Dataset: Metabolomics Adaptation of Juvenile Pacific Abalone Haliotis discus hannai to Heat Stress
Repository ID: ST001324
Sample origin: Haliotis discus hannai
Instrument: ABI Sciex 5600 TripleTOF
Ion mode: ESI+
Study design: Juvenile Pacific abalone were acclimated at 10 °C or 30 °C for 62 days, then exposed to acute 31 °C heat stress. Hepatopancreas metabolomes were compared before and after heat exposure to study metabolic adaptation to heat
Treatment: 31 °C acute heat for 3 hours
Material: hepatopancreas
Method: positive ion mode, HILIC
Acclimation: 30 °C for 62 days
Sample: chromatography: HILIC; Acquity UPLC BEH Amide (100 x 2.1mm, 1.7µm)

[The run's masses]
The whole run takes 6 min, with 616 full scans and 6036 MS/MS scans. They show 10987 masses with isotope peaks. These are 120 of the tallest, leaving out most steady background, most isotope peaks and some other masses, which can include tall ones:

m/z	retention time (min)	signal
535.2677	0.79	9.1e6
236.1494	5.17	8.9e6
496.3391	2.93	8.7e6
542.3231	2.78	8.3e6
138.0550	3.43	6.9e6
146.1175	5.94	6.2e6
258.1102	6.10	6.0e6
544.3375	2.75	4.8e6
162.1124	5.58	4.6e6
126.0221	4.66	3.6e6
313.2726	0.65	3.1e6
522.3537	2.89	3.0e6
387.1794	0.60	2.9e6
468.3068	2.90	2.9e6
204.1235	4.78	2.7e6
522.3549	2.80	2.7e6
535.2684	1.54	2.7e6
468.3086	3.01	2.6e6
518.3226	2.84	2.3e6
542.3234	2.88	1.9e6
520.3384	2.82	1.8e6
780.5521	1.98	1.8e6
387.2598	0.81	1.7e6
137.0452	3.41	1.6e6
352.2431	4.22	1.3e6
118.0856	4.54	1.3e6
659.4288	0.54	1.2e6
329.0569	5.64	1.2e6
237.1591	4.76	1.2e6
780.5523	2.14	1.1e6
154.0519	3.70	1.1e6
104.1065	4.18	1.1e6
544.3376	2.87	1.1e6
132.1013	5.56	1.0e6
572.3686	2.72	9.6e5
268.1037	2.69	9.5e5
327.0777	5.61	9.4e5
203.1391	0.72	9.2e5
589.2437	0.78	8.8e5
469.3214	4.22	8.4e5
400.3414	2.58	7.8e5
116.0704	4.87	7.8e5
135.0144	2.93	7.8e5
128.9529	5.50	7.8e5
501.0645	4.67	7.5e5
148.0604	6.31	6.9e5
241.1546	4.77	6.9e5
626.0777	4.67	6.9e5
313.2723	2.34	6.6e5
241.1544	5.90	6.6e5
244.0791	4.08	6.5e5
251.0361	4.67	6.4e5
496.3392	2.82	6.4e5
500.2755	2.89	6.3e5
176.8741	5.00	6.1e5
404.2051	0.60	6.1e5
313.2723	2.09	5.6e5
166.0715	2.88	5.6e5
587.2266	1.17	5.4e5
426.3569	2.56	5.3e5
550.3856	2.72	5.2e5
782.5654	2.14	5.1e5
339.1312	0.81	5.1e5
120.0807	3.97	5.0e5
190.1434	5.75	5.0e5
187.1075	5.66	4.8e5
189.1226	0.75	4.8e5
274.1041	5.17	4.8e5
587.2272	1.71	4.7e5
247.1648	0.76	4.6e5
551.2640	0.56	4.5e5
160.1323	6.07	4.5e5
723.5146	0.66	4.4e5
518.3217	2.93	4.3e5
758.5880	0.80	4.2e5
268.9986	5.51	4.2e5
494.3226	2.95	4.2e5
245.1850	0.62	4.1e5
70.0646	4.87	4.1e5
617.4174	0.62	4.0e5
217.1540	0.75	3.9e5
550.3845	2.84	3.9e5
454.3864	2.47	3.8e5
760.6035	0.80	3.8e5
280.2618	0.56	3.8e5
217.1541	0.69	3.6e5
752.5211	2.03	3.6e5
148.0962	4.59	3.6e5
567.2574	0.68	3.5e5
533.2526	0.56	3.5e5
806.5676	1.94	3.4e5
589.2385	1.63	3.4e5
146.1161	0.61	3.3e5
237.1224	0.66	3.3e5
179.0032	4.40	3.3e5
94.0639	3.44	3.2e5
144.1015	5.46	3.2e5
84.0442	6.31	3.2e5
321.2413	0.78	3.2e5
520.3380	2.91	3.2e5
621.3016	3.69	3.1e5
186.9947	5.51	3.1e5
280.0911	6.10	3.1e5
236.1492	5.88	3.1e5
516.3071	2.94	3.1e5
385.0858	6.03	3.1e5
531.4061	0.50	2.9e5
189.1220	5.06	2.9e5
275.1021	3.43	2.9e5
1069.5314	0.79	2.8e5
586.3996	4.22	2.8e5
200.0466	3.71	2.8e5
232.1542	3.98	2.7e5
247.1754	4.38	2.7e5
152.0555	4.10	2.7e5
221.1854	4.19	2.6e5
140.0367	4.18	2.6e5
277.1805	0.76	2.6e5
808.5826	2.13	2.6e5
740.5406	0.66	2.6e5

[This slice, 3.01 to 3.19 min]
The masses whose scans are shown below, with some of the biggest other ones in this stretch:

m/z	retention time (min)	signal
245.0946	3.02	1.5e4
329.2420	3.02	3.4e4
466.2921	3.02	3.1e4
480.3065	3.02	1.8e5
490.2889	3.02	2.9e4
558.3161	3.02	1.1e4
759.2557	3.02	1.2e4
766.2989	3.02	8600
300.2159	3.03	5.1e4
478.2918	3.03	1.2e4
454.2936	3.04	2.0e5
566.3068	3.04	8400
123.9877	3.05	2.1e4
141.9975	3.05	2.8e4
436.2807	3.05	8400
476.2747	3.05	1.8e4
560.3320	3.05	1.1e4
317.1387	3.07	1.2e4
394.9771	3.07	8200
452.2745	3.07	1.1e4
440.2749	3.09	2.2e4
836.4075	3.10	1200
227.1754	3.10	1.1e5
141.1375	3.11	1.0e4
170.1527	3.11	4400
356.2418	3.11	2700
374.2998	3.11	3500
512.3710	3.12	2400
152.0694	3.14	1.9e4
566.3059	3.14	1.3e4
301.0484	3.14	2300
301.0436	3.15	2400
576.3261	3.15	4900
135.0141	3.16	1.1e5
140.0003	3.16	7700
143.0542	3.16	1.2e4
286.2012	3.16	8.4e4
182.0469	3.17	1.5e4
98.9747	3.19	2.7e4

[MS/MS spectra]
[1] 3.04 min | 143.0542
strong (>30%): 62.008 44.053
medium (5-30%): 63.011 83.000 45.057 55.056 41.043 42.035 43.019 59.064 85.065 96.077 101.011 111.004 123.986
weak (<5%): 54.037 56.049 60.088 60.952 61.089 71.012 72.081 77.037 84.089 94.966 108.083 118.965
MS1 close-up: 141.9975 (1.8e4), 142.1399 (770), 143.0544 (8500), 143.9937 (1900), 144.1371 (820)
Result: By mass alone: 43.019 C2H3O+. Formula: undetermined. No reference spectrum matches.

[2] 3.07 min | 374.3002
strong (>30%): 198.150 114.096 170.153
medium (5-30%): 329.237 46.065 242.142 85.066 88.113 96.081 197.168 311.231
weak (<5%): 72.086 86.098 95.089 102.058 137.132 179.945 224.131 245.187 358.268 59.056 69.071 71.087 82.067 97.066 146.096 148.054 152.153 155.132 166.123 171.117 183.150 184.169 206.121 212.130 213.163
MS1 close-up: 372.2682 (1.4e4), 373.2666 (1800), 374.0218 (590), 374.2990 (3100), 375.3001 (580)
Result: By mass alone: 88.113 C5H14N+, 46.065 C2H8N+. Formula: undetermined. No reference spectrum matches.

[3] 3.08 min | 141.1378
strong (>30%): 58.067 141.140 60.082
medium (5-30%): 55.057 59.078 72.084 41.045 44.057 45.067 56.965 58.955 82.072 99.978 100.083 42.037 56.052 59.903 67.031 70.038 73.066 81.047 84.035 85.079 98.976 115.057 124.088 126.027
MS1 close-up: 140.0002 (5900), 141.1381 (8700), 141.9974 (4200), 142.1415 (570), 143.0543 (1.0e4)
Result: By mass alone: 60.082 C3H10N+. Ranked ion formulas (unconfirmed): C8H17N2+, score 0.15. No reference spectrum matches.

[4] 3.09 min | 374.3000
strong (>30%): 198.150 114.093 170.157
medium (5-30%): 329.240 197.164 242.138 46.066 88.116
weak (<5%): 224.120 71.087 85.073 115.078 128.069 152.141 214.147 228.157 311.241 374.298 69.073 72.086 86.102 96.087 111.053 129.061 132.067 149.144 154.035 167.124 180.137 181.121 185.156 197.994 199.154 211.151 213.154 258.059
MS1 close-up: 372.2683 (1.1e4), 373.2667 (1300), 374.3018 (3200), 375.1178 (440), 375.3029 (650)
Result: Ion formula probably C19H40N3O4+. Estimated probability 0.55.
Fragment ions:
  46.066 C2H8N+
  114.093 C6H12NO+
  170.157 C10H20NO+
  198.150 C11H20NO2+

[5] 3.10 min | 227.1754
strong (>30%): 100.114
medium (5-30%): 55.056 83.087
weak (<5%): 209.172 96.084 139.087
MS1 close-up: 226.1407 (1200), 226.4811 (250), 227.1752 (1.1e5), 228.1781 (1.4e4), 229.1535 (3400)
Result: Composition C12H23N2O2+; not identified further. Estimated probability 0.99.
Fragment ions:
  83.087 C6H11+
  100.114 C6H14N+
Possible structures for C12H22N2O2 [M+H]+ (probability):
  0.28 1,8-diazacyclotetradecane-2,7-dione, O=C1CCCCC(=O)NCCCCCCN1
  0.72 not listed

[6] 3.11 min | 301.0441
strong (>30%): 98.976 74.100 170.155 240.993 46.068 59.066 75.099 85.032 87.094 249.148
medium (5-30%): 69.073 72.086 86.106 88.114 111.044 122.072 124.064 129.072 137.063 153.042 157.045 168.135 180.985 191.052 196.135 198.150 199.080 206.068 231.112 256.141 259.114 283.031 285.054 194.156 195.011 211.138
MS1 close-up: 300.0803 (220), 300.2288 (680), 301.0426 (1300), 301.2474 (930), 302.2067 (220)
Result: By mass alone: 88.114 C5H14N+, 87.094 C4H11N2+. Formula: undetermined. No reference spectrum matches.

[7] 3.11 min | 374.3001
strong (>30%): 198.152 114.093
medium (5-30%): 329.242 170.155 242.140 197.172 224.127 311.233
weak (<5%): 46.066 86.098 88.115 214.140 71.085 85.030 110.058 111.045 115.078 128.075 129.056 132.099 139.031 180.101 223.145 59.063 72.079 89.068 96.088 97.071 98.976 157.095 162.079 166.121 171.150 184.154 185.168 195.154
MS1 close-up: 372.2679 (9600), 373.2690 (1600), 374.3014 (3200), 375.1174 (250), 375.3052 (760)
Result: Ion formula probably C19H40N3O4+. Estimated probability 0.55.
Fragment ions:
  46.066 C2H8N+
  86.098 C5H12N+
  114.093 C6H12NO+
  170.155 C10H20NO+
  198.152 C11H20NO2+
  311.233 C17H31N2O3+

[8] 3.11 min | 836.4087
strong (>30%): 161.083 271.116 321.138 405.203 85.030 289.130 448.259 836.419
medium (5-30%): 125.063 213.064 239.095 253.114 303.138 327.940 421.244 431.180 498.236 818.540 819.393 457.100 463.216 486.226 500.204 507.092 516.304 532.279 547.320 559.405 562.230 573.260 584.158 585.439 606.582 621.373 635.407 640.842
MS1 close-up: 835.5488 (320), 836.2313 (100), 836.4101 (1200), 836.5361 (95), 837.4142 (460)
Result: Losses from the precursor: NH3 to 819.393. By mass alone: 85.030 C4H5O2+. Formula: undetermined. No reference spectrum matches.

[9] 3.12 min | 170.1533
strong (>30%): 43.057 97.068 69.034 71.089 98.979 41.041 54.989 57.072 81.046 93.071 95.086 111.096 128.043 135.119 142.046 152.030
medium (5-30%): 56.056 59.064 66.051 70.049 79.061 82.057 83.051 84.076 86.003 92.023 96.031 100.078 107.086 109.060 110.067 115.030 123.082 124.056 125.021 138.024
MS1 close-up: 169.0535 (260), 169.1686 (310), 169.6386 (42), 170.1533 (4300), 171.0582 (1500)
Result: Losses from the precursor: H2O + NH3 to 135.119. By mass alone: 95.086 C7H11+. Formula: undetermined. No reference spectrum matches.

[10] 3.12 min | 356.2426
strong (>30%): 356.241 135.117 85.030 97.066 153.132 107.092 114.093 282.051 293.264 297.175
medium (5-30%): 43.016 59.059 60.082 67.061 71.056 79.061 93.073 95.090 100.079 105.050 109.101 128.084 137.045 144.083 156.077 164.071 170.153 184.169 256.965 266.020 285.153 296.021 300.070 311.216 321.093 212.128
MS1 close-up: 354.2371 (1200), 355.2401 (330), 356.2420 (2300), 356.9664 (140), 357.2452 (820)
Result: CAR 12:2;O, C19H33NO5, [M+H]+; acylcarnitine by its class-specific fragments. Only the carbons, unsaturation and extra oxygens of the chain are known.
Fragment ions:
  60.082 C3H10N+
  85.030 C4H5O2+
  97.066 C6H9O+
  109.101 C8H13+
  114.093 C6H12NO+
  135.117 C10H15+
  137.045 C4H9O5+
  144.083 C10H10N+
  164.071 C9H10NO2+

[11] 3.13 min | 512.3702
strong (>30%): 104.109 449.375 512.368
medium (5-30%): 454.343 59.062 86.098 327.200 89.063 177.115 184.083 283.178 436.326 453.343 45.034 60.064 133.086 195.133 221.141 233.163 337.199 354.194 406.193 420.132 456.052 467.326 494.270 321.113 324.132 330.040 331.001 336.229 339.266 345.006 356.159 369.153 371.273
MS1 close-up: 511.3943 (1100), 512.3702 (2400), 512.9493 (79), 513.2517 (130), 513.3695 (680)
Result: Ion formula probably C25H55NO7P+. Estimated probability 0.58.
Fragment ions:
  45.034 C2H5O+
  86.098 C5H12N+
  104.109 C5H14NO+
  336.229 C16H35NO4P+
  339.266 C17H40O4P+
  436.326 C22H47NO5P+ (C3H8O2 lost)
Possible structures for C25H54NO7P [M+H]+ (probability):
  0.38 1-O-(2-methoxyhexadecyl)-glycerol-3-phosphocholine, CCCCCCCCCCCCCCC(COCC(O)COP(=O)([O-])OCC[N+](C)(C)C)OC
  0.04 CCCCCCCCCCCCCCCC(C)(O)OCC(O)COP(=O)([O-])OCC[N+](C)(C)C
  0.58 not listed

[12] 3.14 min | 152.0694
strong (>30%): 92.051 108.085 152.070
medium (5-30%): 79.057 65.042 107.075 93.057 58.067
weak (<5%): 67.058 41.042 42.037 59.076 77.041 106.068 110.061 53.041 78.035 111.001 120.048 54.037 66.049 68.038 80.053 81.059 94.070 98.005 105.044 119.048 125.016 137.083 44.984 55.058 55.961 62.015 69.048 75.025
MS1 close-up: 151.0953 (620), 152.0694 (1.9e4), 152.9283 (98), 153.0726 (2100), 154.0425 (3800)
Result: Composition C8H10NO2+; not identified further. Estimated probability 0.99. Likely class: Pyridines and derivatives.
Fragment ions:
  92.051 C6H6N+ (C2H4O2 lost)
  152.070 C8H10NO2+ precursor
Possible structures for C8H10NO2 [M]+ (probability):
  0.10 1,6-dimethylpyridin-1-ium-2-carboxylic acid, Cc1cccc(C(=O)O)[n+]1C
  0.03 1,5-dimethylpyridin-1-ium-3-carboxylic acid, Cc1cc(C(=O)O)c[n+](C)c1
  0.03 Cc1ccc(C(=O)O)[n+](C)c1 (in silico)
  0.84 not listed

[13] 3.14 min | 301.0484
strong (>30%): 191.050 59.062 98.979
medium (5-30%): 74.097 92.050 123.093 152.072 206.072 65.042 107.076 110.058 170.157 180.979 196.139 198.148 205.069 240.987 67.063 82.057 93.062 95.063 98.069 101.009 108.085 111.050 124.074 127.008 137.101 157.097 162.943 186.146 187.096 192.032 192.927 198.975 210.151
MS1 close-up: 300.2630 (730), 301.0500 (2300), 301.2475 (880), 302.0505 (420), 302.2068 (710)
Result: By mass alone: 74.097 C4H12N+, 59.062 C2H7N2+. Formula: undetermined. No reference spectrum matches.

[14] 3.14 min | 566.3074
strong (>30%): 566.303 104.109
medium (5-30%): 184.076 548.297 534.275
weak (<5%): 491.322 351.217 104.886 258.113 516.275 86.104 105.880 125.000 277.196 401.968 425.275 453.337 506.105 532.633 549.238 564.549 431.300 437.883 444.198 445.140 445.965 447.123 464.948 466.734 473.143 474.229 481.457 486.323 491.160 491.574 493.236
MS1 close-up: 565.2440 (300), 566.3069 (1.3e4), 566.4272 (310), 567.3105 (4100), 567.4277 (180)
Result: By mass alone: 104.109 C5H14NO+. Ranked ion formulas (unconfirmed): C28H44N3O9+, score 0.17. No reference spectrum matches.

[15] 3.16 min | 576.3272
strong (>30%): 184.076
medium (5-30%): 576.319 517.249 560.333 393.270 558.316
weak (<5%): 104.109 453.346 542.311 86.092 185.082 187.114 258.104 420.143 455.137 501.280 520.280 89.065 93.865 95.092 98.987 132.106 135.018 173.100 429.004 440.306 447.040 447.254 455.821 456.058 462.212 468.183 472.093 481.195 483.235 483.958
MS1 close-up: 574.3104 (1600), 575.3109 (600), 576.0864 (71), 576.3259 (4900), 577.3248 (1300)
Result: Ion formula probably C28H51NO9P+. Estimated probability 0.59.

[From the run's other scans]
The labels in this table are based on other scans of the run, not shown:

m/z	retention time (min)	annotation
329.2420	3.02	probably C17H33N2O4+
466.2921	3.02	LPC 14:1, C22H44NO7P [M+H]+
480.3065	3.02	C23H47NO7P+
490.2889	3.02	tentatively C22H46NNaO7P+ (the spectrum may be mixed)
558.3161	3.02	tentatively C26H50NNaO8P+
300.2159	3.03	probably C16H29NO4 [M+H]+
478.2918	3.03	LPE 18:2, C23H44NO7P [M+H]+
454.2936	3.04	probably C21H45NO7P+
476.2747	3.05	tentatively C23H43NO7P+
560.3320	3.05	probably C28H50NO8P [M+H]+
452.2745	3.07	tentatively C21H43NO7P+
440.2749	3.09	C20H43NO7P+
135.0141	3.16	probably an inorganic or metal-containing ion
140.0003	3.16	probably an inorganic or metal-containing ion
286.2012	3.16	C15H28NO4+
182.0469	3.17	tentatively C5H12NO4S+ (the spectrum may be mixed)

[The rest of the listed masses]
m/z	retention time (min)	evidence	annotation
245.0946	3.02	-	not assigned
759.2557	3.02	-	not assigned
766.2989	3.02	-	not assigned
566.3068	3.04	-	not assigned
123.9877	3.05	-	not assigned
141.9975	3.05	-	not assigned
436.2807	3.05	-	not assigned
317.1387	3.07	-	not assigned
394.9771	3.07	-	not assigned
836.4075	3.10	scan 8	not assigned
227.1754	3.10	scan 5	C12H23N2O2+
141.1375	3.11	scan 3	not assigned
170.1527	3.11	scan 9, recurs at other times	not assigned (perhaps background, or a peak's tail)
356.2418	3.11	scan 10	CAR 12:2;O, C19H33NO5 [M+H]+
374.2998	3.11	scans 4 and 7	tentatively C19H40N3O4+
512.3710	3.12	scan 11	tentatively C25H55NO7P+
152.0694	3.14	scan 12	C8H10NO2+
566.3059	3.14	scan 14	not assigned
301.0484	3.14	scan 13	not assigned
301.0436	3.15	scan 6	not assigned
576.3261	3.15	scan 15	tentatively C28H51NO9P+
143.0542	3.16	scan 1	not assigned
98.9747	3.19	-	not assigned